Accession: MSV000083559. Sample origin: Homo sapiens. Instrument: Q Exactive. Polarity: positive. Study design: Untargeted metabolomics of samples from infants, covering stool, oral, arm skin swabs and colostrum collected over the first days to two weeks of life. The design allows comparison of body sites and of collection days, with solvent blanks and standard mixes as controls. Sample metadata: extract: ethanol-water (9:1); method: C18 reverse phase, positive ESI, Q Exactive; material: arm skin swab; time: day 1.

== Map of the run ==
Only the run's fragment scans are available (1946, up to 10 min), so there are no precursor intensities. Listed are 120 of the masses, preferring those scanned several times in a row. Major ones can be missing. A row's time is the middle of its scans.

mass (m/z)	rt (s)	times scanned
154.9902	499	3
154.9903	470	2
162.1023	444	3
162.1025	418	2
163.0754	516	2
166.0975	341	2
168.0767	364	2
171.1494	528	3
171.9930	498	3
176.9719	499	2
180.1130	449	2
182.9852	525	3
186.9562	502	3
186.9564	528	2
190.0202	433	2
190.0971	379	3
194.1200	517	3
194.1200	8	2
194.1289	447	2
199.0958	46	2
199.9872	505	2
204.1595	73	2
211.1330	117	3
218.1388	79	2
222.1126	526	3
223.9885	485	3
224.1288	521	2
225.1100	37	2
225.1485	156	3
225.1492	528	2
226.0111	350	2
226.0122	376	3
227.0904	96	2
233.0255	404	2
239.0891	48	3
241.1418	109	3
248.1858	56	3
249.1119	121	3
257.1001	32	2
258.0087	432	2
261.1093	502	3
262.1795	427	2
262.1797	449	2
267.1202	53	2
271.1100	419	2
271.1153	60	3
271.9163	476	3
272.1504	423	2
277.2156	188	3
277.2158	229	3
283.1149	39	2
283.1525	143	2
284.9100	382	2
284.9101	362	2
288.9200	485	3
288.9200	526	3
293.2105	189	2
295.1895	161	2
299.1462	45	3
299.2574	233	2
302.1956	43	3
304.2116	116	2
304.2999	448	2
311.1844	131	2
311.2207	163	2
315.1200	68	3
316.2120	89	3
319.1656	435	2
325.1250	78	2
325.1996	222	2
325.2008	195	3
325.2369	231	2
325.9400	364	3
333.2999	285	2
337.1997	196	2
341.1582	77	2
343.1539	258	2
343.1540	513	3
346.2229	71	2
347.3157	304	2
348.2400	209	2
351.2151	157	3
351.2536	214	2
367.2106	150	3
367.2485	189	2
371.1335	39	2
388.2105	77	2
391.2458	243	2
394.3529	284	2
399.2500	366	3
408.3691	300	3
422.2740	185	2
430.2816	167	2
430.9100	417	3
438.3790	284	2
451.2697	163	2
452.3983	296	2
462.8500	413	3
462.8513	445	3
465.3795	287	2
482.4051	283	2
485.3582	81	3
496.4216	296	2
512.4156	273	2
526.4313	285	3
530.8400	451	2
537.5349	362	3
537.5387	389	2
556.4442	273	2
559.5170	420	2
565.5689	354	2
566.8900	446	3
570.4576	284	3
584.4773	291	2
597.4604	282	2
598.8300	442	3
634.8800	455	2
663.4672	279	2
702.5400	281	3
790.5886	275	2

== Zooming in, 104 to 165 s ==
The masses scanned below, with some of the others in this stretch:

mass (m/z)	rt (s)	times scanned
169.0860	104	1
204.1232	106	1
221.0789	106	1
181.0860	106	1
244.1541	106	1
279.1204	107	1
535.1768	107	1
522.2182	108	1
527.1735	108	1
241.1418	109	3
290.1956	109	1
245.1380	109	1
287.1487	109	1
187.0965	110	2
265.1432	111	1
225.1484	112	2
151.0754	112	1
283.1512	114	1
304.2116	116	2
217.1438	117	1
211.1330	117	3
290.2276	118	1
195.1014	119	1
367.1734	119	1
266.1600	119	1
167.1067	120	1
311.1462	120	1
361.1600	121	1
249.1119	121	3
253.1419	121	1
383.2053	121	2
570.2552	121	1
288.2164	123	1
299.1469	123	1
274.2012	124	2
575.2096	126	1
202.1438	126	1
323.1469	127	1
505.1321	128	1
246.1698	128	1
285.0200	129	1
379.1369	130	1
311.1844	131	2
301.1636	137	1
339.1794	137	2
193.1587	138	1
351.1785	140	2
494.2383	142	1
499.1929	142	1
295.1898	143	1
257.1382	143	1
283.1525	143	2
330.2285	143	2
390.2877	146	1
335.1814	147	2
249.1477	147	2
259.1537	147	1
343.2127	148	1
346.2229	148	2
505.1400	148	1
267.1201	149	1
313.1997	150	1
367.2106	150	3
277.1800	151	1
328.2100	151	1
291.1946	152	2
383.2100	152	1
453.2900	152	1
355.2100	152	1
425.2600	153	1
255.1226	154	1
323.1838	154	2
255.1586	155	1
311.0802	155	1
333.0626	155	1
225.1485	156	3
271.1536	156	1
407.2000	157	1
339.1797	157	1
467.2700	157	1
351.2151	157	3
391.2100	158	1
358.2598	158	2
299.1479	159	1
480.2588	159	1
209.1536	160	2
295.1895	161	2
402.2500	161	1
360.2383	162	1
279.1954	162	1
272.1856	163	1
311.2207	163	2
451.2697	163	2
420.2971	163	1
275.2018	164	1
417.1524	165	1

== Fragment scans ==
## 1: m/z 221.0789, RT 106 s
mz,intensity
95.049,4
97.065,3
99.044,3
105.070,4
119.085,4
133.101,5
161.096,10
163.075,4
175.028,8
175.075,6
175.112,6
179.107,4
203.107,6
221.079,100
Tentative composition C10H14NaO4+. Estimated probability 0.61.
Assigned peaks:
  m/z 95.049 C6H7O+ loss of C4H7NaO3
  m/z 97.065 C6H9O+ loss of C4H5NaO3
  m/z 99.044 C5H7O2+ loss of C5H7NaO2
  m/z 105.070 C8H9+ loss of C2H5NaO4
  m/z 119.085 C9H11+ loss of CH3NaO4
  m/z 163.075 C10H11O2+
  m/z 221.079 C10H14NaO4+ precursor

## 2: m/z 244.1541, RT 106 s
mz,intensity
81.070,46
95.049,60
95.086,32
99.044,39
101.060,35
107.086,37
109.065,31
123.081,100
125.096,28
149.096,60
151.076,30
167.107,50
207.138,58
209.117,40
C12H22NO4+; most likely C12H18O4 as [M+NH4]+. No structure assigned. Estimated probability 0.86.
Assigned peaks:
  m/z 81.070 C6H9+ loss of C6H13NO4
  m/z 95.049 C6H7O+ loss of C6H15NO3
  m/z 95.086 C7H11+ loss of C5H11NO4
  m/z 99.044 C5H7O2+ loss of C7H15NO2
  m/z 101.060 C5H9O2+ loss of C7H13NO2
  m/z 107.086 C8H11+ loss of C4H11NO4
  m/z 109.065 C7H9O+ loss of C5H13NO3
  m/z 123.081 C8H11O+ loss of C4H11NO3
  m/z 125.096 C8H13O+ loss of C4H9NO3
  m/z 149.096 C10H13O+
  m/z 151.076 C9H11O2+
  m/z 167.107 C10H15O2+ loss of C2H7NO2
  m/z 209.117 C12H17O3+ loss of H2O + NH3

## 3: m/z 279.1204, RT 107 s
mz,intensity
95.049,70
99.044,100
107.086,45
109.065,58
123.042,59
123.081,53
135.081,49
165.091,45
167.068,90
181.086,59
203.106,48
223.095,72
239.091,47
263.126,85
C13H20NaO5+; most likely C13H20O5 as [M+Na]+. No structure assigned. This scan alone may not settle the call. Estimated probability 0.83.
Assigned peaks:
  m/z 95.049 C6H7O+ loss of C7H13NaO4
  m/z 99.044 C5H7O2+ loss of C8H13NaO3
  m/z 107.086 C8H11+ loss of C5H9NaO5
  m/z 109.065 C7H9O+ loss of C6H11NaO4
  m/z 123.042 C5H8NaO2+ loss of C8H12O3
  m/z 123.081 C8H11O+ loss of C5H9NaO4
  m/z 135.081 C9H11O+ loss of C4H9NaO4
  m/z 165.091 C10H13O2+ loss of C3H7NaO3
  m/z 167.068 C7H12NaO3+ loss of C6H8O2
  m/z 181.086 C10H13O3+ loss of C3H7NaO2
  m/z 203.106 C13H15O2+
  m/z 223.095 C10H16NaO4+ loss of C3H4O

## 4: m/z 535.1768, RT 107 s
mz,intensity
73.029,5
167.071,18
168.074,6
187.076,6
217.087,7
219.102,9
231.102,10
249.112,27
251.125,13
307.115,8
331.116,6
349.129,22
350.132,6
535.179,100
C24H32NaO12+; most likely C24H32O12 as [M+Na]+. No structure assigned. This scan alone may not settle the call. Estimated probability 0.70.
Assigned peaks:
  m/z 73.029 C3H5O2+
  m/z 167.071 C9H11O3+
  m/z 187.076 C12H11O2+
  m/z 217.087 C13H13O3+
  m/z 219.102 C13H15O3+
  m/z 231.102 C14H15O3+
  m/z 249.112 C14H17O4+
  m/z 251.125 C12H20NaO4+
  m/z 307.115 C14H20NaO6+
  m/z 349.129 C18H21O7+ loss of C6H11NaO5
  m/z 535.179 C24H32NaO12+ precursor

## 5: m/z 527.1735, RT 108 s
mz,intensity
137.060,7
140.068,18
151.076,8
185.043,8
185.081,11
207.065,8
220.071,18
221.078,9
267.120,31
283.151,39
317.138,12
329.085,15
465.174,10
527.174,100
Tentative composition C22H32NaO13+. Estimated probability 0.67.
Assigned peaks:
  m/z 137.060 C8H9O2+
  m/z 151.076 C9H11O2+
  m/z 185.043 C6H10NaO5+
  m/z 185.081 C9H13O4+
  m/z 207.065 C11H11O4+
  m/z 220.071 C10H13NaO4+•
  m/z 221.078 C10H14NaO4+
  m/z 267.120 C12H20NaO5+
  m/z 283.151 C13H24NaO5+
  m/z 465.174 C21H30NaO10+ loss of CH2O3
  m/z 527.174 C22H32NaO13+ precursor

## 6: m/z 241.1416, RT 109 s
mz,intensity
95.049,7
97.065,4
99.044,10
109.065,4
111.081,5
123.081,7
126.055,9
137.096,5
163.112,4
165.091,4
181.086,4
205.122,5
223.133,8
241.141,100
No confident formula. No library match.

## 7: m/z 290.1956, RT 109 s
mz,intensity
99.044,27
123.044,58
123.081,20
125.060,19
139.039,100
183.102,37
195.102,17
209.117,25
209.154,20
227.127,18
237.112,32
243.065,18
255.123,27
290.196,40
Tentative composition C14H28NO5+. This ion alone may not settle the call. Estimated probability 0.66.
Assigned peaks:
  m/z 99.044 C5H7O2+ loss of C9H21NO3
  m/z 123.044 C7H7O2+
  m/z 123.081 C8H11O+
  m/z 125.060 C7H9O2+
  m/z 139.039 C7H7O3+
  m/z 195.102 C11H15O3+
  m/z 209.117 C12H17O3+
  m/z 209.154 C13H21O2+
  m/z 227.127 C12H19O4+
  m/z 290.196 C14H28NO5+ precursor

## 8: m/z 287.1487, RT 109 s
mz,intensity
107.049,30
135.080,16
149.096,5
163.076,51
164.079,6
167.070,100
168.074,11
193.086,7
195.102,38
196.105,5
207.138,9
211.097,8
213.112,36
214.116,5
C14H23O6+; most likely C14H22O6 as [M+H]+. No structure assigned. Estimated probability 0.86.
Ranked candidates for C14H22O6 [M+H]+:
  COc1cc(CCCO)cc(OC)c1OC(CO)CO: 0.14
  other: 0.86
Assigned peaks:
  m/z 107.049 C7H7O+ loss of C7H16O5
  m/z 135.080 C9H11O+ loss of C5H12O5
  m/z 149.096 C10H13O+ loss of C4H10O5
  m/z 167.070 C9H11O3+ loss of C5H12O3
  m/z 193.086 C11H13O3+
  m/z 195.102 C11H15O3+ loss of C3H8O3
  m/z 207.138 C13H19O2+ loss of CH4O4
  m/z 211.097 C11H15O4+ loss of C3H8O2
  m/z 213.112 C11H17O4+ loss of C3H6O2

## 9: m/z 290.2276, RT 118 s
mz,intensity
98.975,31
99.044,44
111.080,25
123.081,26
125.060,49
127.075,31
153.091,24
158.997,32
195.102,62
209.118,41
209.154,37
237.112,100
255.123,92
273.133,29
No confident formula. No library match.

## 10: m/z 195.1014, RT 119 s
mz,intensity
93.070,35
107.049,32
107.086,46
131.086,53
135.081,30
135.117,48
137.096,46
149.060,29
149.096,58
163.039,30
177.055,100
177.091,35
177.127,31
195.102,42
Ion formula C11H15O3+; adduct and structure open. Estimated probability 1.00.
Assigned peaks:
  m/z 93.070 C7H9+ loss of C4H6O3
  m/z 107.049 C7H7O+ loss of C4H8O2
  m/z 107.086 C8H11+ loss of C3H4O3
  m/z 131.086 C10H11+ loss of CH2O2 + H2O
  m/z 135.081 C9H11O+ loss of C2H4O2
  m/z 137.096 C9H13O+ loss of C2H2O2
  m/z 149.060 C9H9O2+ loss of C2H6O
  m/z 149.096 C10H13O+ loss of CH2O2
  m/z 177.091 C11H13O2+ loss of H2O
  m/z 195.102 C11H15O3+ precursor

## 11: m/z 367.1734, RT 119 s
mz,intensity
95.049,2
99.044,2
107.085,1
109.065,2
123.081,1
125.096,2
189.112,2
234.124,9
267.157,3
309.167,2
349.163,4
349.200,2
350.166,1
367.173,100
Tentative composition C17H28NaO7+. This scan alone may not settle the call. Estimated probability 0.73.
Assigned peaks:
  m/z 95.049 C6H7O+
  m/z 99.044 C5H7O2+
  m/z 107.085 C8H11+
  m/z 109.065 C7H9O+
  m/z 123.081 C8H11O+
  m/z 125.096 C8H13O+
  m/z 189.112 C9H17O4+ loss of C8H11NaO3
  m/z 267.157 C13H24NaO4+ loss of C4H4O3
  m/z 309.167 C15H26NaO5+ loss of C2H2O2
  m/z 349.163 C17H26NaO6+ loss of H2O
  m/z 367.173 C17H28NaO7+ precursor

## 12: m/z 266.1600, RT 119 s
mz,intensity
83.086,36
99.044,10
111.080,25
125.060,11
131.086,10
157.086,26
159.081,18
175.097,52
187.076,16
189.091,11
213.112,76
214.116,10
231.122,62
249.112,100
Ion formula C11H24NO6+; adduct and structure open. Estimated probability 0.99. Likely class: Hydroxy acids and derivatives.
Assigned peaks:
  m/z 83.086 C6H11+ loss of C5H13NO6
  m/z 99.044 C5H7O2+
  m/z 111.080 C7H11O+
  m/z 125.060 C7H9O2+
  m/z 131.086 C10H11+
  m/z 157.086 C8H13O3+
  m/z 175.097 C8H15O4+ loss of C3H9NO2
  m/z 213.112 C11H17O4+ loss of 2 H2O + NH3
  m/z 231.122 C11H19O5+ loss of H2O + NH3

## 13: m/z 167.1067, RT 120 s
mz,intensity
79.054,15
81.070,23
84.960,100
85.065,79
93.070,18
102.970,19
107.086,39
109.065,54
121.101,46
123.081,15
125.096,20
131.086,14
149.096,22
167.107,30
C10H15O2+; most likely C10H14O2 as [M+H]+. No structure assigned. Estimated probability 0.80.
Assigned peaks:
  m/z 79.054 C6H7+ loss of C4H8O2
  m/z 81.070 C6H9+ loss of C4H6O2
  m/z 85.065 C5H9O+ loss of C5H6O
  m/z 93.070 C7H9+ loss of C3H6O2
  m/z 107.086 C8H11+ loss of C2H4O2
  m/z 109.065 C7H9O+ loss of C3H6O
  m/z 121.101 C9H13+ loss of CH2O2
  m/z 123.081 C8H11O+ loss of C2H4O
  m/z 125.096 C8H13O+ loss of C2H2O
  m/z 131.086 C10H11+ loss of 2 H2O
  m/z 149.096 C10H13O+ loss of H2O
  m/z 167.107 C10H15O2+ precursor

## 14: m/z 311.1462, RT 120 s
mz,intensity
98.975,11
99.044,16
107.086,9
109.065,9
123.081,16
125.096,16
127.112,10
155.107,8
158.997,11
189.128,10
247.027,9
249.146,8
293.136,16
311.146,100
C14H24NaO6+; most likely C14H24O6 as [M+Na]+. No structure assigned. Estimated probability 0.88.
Assigned peaks:
  m/z 99.044 C5H7O2+
  m/z 107.086 C8H11+
  m/z 109.065 C7H9O+
  m/z 123.081 C8H11O+ loss of C6H13NaO5
  m/z 125.096 C8H13O+ loss of C6H11NaO5
  m/z 127.112 C8H15O+ loss of C6H9NaO5
  m/z 155.107 C9H15O2+ loss of C5H9NaO4
  m/z 189.128 C13H17O+
  m/z 249.146 C13H22NaO3+ loss of CH2O3
  m/z 293.136 C14H22NaO5+ loss of H2O
  m/z 311.146 C14H24NaO6+ precursor

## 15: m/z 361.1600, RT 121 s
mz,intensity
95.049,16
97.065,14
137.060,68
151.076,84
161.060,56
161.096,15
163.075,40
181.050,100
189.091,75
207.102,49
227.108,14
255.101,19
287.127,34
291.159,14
No confident formula. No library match.

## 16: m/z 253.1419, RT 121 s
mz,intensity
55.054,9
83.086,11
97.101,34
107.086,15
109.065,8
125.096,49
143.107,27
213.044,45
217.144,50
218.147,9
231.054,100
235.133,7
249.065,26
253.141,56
Fragments with one fitting formula: 107.086 C8H11+, 97.101 C7H13+, 83.086 C6H11+, 55.054 C4H7+. No confident formula. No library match.

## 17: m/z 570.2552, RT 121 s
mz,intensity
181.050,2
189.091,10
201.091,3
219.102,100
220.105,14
Tentatively 5'-Methoxyisolariciresinol 3alpha-O-beta-glucopyranoside, COc1cc2c(cc1O)C(c1cc(OC)c(O)c(OC)c1)C(COC1OC(CO)C(O)C(O)C1O)C(CO)C2 or a related isomer (C27H36O12, [M+NH4]+). Estimated probability 0.53. Likely class: Lignan glycosides.
Ranked candidates for C27H36O12 [M+NH4]+:
  5'-Methoxyisolariciresinol 3alpha-O-beta-glucopyranoside, COc1cc2c(cc1O)C(c1cc(OC)c(O)c(OC)c1)C(COC1OC(CO)C(O)C(O)C1O)C(CO)C2: 0.18
  Lyoniside, COc1cc(C2c3c(cc(OC)c(O)c3OC)CC(CO)C2COC2OCC(O)C(O)C2O)cc(OC)c1O: 0.13
  other: 0.69
Assigned peaks:
  m/z 189.091 C12H13O2+
  m/z 219.102 C13H15O3+

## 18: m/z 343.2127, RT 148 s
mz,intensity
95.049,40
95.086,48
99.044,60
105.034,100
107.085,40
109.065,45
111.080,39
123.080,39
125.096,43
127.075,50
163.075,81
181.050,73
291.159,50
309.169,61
C18H31O6+; most likely C18H30O6 as [M+H]+. No structure assigned. Estimated probability 0.80.
Assigned peaks:
  m/z 95.049 C6H7O+
  m/z 95.086 C7H11+
  m/z 99.044 C5H7O2+
  m/z 105.034 C7H5O+
  m/z 107.085 C8H11+
  m/z 109.065 C7H9O+
  m/z 111.080 C7H11O+
  m/z 123.080 C8H11O+
  m/z 125.096 C8H13O+
  m/z 127.075 C7H11O2+
  m/z 163.075 C10H11O2+
  m/z 181.050 C9H9O4+
  m/z 291.159 C17H23O4+
  m/z 309.169 C17H25O5+

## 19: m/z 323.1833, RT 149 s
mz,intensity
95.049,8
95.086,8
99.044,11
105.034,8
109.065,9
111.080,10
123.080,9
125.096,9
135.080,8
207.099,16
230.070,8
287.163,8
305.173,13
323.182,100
Precursor loses H2O to 305.173, 2 H2O to 287.163. Fragments with one fitting formula: 95.086 C7H11+. Formula candidates: C16H28NaO5+ 0.30. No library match.

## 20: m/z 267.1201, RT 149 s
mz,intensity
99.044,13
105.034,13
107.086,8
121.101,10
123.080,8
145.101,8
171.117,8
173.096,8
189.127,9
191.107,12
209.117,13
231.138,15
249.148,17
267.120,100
C12H20NaO5+; most likely C12H20O5 as [M+Na]+. No structure assigned. This scan alone may not settle the call. Estimated probability 0.76.
Assigned peaks:
  m/z 99.044 C5H7O2+ loss of C7H13NaO3
  m/z 105.034 C7H5O+
  m/z 107.086 C8H11+ loss of C4H9NaO5
  m/z 121.101 C9H13+ loss of C3H7NaO5
  m/z 123.080 C8H11O+ loss of C4H9NaO4
  m/z 145.101 C11H13+
  m/z 173.096 C12H13O+
  m/z 191.107 C12H15O2+
  m/z 209.117 C12H17O3+
  m/z 267.120 C12H20NaO5+ precursor

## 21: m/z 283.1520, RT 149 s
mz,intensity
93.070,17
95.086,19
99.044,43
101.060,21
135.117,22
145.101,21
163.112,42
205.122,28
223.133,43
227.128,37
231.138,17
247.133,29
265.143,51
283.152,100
Formula candidates: C15H23O5+ 0.87. If C15H23O5+: fragment formulas: 265.143 C15H21O4+, 247.133 C15H19O3+, 227.128 C12H19O4+, 223.133 C13H19O3+, 205.122 C13H17O2+, 163.112 C11H15O+, 145.101 C11H13+, 135.117 C10H15+, 101.060 C5H9O2+, 99.044 C5H7O2+, 95.086 C7H11+, 93.070 C7H9+. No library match. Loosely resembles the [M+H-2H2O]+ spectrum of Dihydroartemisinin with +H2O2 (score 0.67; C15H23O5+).

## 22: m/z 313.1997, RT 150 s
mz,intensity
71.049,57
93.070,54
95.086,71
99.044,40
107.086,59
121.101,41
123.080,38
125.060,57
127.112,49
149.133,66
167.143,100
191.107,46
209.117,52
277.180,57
C17H29O5+; most likely C17H28O5 as [M+H]+. No structure assigned. Estimated probability 0.80.
Assigned peaks:
  m/z 71.049 C4H7O+
  m/z 93.070 C7H9+
  m/z 95.086 C7H11+
  m/z 99.044 C5H7O2+
  m/z 107.086 C8H11+
  m/z 121.101 C9H13+ loss of C8H16O5
  m/z 123.080 C8H11O+ loss of C9H18O4
  m/z 125.060 C7H9O2+ loss of C10H20O3
  m/z 127.112 C8H15O+ loss of C9H14O4
  m/z 149.133 C11H17+ loss of C6H12O5
  m/z 167.143 C11H19O+ loss of C6H10O4
  m/z 209.117 C12H17O3+ loss of C5H12O2
  m/z 277.180 C17H25O3+ loss of 2 H2O

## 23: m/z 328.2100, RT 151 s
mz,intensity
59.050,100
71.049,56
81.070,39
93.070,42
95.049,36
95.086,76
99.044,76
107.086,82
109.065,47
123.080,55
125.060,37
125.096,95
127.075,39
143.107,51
Tentative composition C17H30NO5+. This ion alone may not settle the call. Estimated probability 0.64.
Assigned peaks:
  m/z 59.050 C3H7O+
  m/z 71.049 C4H7O+
  m/z 81.070 C6H9+
  m/z 93.070 C7H9+
  m/z 95.049 C6H7O+
  m/z 95.086 C7H11+
  m/z 99.044 C5H7O2+
  m/z 107.086 C8H11+
  m/z 109.065 C7H9O+
  m/z 123.080 C8H11O+
  m/z 125.060 C7H9O2+
  m/z 125.096 C8H13O+
  m/z 127.075 C7H11O2+
  m/z 143.107 C8H15O2+ loss of C9H15NO3

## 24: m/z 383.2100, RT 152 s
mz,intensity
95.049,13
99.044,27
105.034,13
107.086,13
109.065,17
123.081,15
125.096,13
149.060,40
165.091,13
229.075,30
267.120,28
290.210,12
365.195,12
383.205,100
Fragments with one fitting formula: 107.086 C8H11+. No confident formula. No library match.

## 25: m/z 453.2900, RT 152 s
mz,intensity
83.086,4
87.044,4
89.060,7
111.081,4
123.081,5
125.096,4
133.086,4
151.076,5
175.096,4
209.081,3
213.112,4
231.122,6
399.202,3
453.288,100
Fragments with one fitting formula: 89.060 C4H9O2+, 87.044 C4H7O2+, 83.086 C6H11+. Formula candidates: C22H47O5P2+ 0.13. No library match.

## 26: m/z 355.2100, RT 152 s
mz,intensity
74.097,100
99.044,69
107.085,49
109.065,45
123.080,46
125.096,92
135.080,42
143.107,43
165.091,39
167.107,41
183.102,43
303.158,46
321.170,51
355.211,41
Tentative composition C19H31O6+. This scan alone may not settle the call. Estimated probability 0.67.
Assigned peaks:
  m/z 99.044 C5H7O2+
  m/z 107.085 C8H11+
  m/z 109.065 C7H9O+
  m/z 123.080 C8H11O+
  m/z 125.096 C8H13O+
  m/z 135.080 C9H11O+
  m/z 143.107 C8H15O2+
  m/z 165.091 C10H13O2+ loss of C9H18O4
  m/z 167.107 C10H15O2+ loss of C9H16O4
  m/z 183.102 C10H15O3+ loss of C9H16O3
  m/z 303.158 C18H23O4+
  m/z 321.170 C18H25O5+
  m/z 355.211 C19H31O6+ precursor

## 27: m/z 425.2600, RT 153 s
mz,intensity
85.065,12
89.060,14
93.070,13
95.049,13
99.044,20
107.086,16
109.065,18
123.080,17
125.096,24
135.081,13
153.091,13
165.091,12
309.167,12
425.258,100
Fragments with one fitting formula: 107.086 C8H11+, 93.070 C7H9+, 89.060 C4H9O2+. No confident formula. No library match.

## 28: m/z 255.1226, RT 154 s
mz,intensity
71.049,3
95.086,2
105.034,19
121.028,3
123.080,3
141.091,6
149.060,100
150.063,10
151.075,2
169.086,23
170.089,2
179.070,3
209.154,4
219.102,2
[M+H]+ of C13H18O5; best candidate, uncertain: 2-[2-(2-hydroxyethoxy)ethoxy]ethyl benzoate, O=C(OCCOCCOCCO)c1ccccc1. Estimated probability 0.62. Likely class: Benzene and substituted derivatives.
Ranked candidates for C13H18O5 [M+H]+:
  2-[2-(2-hydroxyethoxy)ethoxy]ethyl benzoate, O=C(OCCOCCOCCO)c1ccccc1: 0.62
  other: 0.38
Assigned peaks:
  m/z 105.034 C7H5O+ loss of C6H14O4
  m/z 141.091 C8H13O2+ loss of C5H6O3
  m/z 149.060 C9H9O2+ loss of C4H10O3
  m/z 169.086 C9H13O3+ loss of C4H6O2

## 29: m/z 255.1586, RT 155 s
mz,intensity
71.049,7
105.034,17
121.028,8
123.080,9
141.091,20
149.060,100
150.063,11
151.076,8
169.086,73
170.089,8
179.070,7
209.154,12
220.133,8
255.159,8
C14H23O4+; most likely C14H22O4 as [M+H]+. No structure assigned. Estimated probability 0.97.
Assigned peaks:
  m/z 71.049 C4H7O+ loss of C10H16O3
  m/z 105.034 C7H5O+
  m/z 121.028 C7H5O2+
  m/z 123.080 C8H11O+ loss of C6H12O3
  m/z 141.091 C8H13O2+ loss of C6H10O2
  m/z 151.076 C9H11O2+ loss of C5H12O2
  m/z 169.086 C9H13O3+ loss of C5H10O
  m/z 209.154 C13H21O2+ loss of CH2O2
  m/z 255.159 C14H23O4+ precursor

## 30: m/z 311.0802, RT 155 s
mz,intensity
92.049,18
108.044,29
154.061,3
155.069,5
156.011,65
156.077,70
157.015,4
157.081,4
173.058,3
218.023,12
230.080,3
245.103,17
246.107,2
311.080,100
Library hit: Sulfadimethoxine; C12H14N4O4S; [M+H]+; COc1cc(NS(=O)(=O)c2ccc(N)cc2)nc(OC)n1. Alternative with the same formula: Sulfadoxine (COc1ncnc(NS(=O)(=O)c2ccc(N)cc2)c1OC). (Benzenoids / Benzene and substituted derivatives).
Assigned peaks:
  m/z 92.049 C6H6N+
  m/z 108.044 C6H6NO+
  m/z 154.061 C6H8N3O2+ loss of C6H7NO2S
  m/z 156.011 C6H6NO2S+ loss of C6H9N3O2
  m/z 156.077 C6H10N3O2+ loss of C6H5NO2S
  m/z 218.023 C6H8N3O4S+ loss of C6H7N
  m/z 245.103 C12H13N4O2+ loss of H2O2S
  m/z 311.080 C12H15N4O4S+ precursor

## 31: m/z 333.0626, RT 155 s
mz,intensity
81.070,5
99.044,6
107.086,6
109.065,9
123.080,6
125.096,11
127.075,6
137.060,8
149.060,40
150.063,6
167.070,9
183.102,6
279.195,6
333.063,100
Comes out with scan 30, and the two masses fit one molecule, C12H14N4O4S, as [M+H]+ there and [M+Na]+ here. Tentatively Sulfadimethoxine, COc1cc(NS(=O)(=O)c2ccc(N)cc2)nc(OC)n1 or a related isomer (C12H14N4O4S, [M+Na]+). This ion alone may not settle the call. Estimated probability 0.68.
Assigned peaks:
  m/z 81.070 C6H9+
  m/z 99.044 C5H7O2+
  m/z 107.086 C8H11+
  m/z 109.065 C7H9O+
  m/z 123.080 C8H11O+
  m/z 125.096 C8H13O+
  m/z 127.075 C7H11O2+
  m/z 137.060 C8H9O2+ loss of C4H5N4NaO2S
  m/z 149.060 C9H9O2+ loss of C3H5N4NaO2S
  m/z 167.070 C9H11O3+ loss of C3H3N4NaOS
  m/z 183.102 C11H14NNa+•
  m/z 333.063 C12H14N4NaO4S+ precursor

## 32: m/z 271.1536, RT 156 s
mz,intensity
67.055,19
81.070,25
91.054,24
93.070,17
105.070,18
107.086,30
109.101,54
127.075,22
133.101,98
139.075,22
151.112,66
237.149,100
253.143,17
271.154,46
Tentative composition C14H23O5+. This scan alone may not settle the call. Estimated probability 0.71.
Assigned peaks:
  m/z 67.055 C5H7+
  m/z 81.070 C6H9+ loss of C8H14O5
  m/z 91.054 C7H7+ loss of C7H16O5
  m/z 93.070 C7H9+ loss of C7H14O5
  m/z 105.070 C8H9+ loss of C6H14O5
  m/z 107.086 C8H11+ loss of C6H12O5
  m/z 109.101 C8H13+ loss of C6H10O5
  m/z 127.075 C7H11O2+ loss of C7H12O3
  m/z 133.101 C10H13+ loss of C4H10O5
  m/z 139.075 C8H11O2+ loss of C6H12O3
  m/z 151.112 C10H15O+ loss of C4H8O4
  m/z 253.143 C14H21O4+ loss of H2O
  m/z 271.154 C14H23O5+ precursor

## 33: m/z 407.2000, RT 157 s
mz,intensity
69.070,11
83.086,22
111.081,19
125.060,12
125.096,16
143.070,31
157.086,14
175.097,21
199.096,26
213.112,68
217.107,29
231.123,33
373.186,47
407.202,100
Fragments with one fitting formula: 83.086 C6H11+, 69.070 C5H9+. No confident formula. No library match.

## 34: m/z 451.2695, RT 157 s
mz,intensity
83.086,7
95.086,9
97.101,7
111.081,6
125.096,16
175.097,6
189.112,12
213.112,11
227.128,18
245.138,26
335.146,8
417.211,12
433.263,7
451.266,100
Tentative composition C25H39O7+. This scan alone may not settle the call. Estimated probability 0.75.
Assigned peaks:
  m/z 83.086 C6H11+
  m/z 95.086 C7H11+
  m/z 97.101 C7H13+
  m/z 111.081 C7H11O+
  m/z 125.096 C8H13O+
  m/z 175.097 C8H15O4+
  m/z 189.112 C9H17O4+
  m/z 213.112 C11H17O4+
  m/z 227.128 C12H19O4+
  m/z 245.138 C12H21O5+
  m/z 451.266 C25H39O7+ precursor

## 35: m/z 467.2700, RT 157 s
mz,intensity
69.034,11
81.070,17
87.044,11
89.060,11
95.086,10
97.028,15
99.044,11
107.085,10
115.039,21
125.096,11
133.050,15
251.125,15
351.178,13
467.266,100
Fragments with one fitting formula: 115.039 C5H7O3+, 107.085 C8H11+, 95.086 C7H11+, 89.060 C4H9O2+, 87.044 C4H7O2+, 81.070 C6H9+, 69.034 C4H5O+. No confident formula. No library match.

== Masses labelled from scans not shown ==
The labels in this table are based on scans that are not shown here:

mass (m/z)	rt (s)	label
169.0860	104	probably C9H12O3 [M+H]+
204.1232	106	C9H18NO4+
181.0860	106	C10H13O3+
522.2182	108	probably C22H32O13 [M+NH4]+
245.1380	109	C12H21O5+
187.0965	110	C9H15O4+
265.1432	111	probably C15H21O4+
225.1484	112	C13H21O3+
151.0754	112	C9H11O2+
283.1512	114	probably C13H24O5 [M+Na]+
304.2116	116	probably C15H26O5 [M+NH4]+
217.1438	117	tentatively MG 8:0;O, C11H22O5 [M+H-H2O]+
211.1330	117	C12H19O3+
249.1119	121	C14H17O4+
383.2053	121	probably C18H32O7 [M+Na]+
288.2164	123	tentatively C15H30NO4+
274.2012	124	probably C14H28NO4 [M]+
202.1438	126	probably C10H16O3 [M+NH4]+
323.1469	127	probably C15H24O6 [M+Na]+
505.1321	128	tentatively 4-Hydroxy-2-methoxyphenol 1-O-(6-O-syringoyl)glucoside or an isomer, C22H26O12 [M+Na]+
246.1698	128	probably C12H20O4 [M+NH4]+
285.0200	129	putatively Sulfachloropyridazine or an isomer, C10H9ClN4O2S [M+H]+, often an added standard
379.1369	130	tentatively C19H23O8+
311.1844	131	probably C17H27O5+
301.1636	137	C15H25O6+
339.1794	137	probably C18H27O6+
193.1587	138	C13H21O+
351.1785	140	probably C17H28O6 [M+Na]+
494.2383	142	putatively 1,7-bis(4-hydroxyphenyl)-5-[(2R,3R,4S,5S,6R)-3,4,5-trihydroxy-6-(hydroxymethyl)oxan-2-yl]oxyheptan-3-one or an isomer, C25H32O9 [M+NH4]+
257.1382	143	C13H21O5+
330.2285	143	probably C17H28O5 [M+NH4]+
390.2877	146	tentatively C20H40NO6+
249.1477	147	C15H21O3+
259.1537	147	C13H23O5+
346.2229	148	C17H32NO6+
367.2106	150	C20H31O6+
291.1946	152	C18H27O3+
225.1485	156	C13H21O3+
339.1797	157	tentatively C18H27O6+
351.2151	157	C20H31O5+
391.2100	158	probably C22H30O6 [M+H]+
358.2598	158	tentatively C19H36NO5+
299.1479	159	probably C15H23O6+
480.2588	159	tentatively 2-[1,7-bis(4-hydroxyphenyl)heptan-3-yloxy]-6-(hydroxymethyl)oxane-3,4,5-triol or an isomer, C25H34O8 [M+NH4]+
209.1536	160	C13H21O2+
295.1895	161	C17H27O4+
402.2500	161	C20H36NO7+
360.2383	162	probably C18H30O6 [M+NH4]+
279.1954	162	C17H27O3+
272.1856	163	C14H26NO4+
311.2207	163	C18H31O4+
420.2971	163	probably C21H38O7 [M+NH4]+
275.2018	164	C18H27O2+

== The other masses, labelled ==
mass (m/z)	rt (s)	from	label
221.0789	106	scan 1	tentatively C10H14NaO4+
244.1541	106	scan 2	probably C12H18O4 [M+NH4]+
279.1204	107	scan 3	probably C13H20O5 [M+Na]+
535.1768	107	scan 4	probably C24H32O12 [M+Na]+
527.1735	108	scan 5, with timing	probably [M+Na]+ of the molecule that gives 522.2182 (C22H32O13)
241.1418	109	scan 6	unlabelled
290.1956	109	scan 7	tentatively C14H28NO5+
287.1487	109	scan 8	probably C14H22O6 [M+H]+
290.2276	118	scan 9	unlabelled
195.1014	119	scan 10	C11H15O3+
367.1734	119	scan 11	tentatively C17H28NaO7+
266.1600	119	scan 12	C11H24NO6+
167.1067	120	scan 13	probably C10H14O2 [M+H]+
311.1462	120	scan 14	probably C14H24O6 [M+Na]+
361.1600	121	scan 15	unlabelled
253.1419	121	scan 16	unlabelled
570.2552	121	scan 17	tentatively 5'-Methoxyisolariciresinol 3alpha-O-beta-glucopyranoside or an isomer, C27H36O12 [M+NH4]+
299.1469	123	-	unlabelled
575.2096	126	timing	probably [M+Na]+ of the molecule that gives 570.2552 (C27H36O12)
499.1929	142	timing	probably [M+Na]+ of the molecule that gives 494.2383 (C25H32O9)
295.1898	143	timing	probably [M+H-H2O]+ of the molecule that gives 330.2285 (C17H28O5)
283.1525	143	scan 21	unlabelled
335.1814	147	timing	probably [M+Na]+ of the molecule that gives 313.1997 (C17H28O5)
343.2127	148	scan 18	probably C18H30O6 [M+H]+
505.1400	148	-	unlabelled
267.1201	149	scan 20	probably C12H20O5 [M+Na]+
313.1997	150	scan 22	probably C17H28O5 [M+H]+
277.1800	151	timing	probably [M+H-2H2O]+ of the molecule that gives 313.1997 (C17H28O5)
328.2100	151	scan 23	tentatively C17H30NO5+
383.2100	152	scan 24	unlabelled
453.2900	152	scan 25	unlabelled
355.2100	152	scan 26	tentatively C19H31O6+
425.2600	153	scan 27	unlabelled
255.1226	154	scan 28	tentatively 2-[2-(2-hydroxyethoxy)ethoxy]ethyl benzoate, C13H18O5 [M+H]+, usually a lab contaminant
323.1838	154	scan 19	unlabelled
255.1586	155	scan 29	probably C14H22O4 [M+H]+
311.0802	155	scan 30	putatively Sulfadimethoxine or an isomer, C12H14N4O4S [M+H]+, often an added standard
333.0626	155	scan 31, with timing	probably [M+Na]+ of the molecule that gives 311.0802 (putatively Sulfadimethoxine or an isomer), often an added standard
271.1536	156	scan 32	tentatively C14H23O5+
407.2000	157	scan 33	unlabelled
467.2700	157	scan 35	unlabelled
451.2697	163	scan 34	tentatively C25H39O7+
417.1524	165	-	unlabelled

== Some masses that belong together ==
- At 108 s, 2 masses probably come from one molecule, C22H32O13: 522.2182 [M+NH4]+ and 527.1735 [M+Na]+.
- At 121 s, 2 masses probably come from one molecule, tentatively 5'-Methoxyisolariciresinol 3alpha-O-beta-glucopyranoside or an isomer (C27H36O12): 570.2552 [M+NH4]+ and 575.2096 [M+Na]+.
- At 142 s, 2 masses probably come from one molecule, putatively 1,7-bis(4-hydroxyphenyl)-5-[(2R,3R,4S,5S,6R)-3,4,5-trihydroxy-6-(hydroxymethyl)oxan-2-yl]oxyheptan-3-one or an isomer (C25H32O9): 494.2383 [M+NH4]+ and 499.1929 [M+Na]+.
- At 143 s, 2 masses probably come from one molecule, C17H28O5: 330.2285 [M+NH4]+ and 295.1898 [M+H-H2O]+.
- At 150 s, 3 masses probably come from one molecule, C17H28O5: 313.1997 [M+H]+, 335.1814 [M+Na]+ and 277.1800 [M+H-2H2O]+.
- At 155 s, 2 masses probably come from one molecule, putatively Sulfadimethoxine or an isomer (C12H14N4O4S), often an added standard: 311.0802 [M+H]+ and 333.0626 [M+Na]+.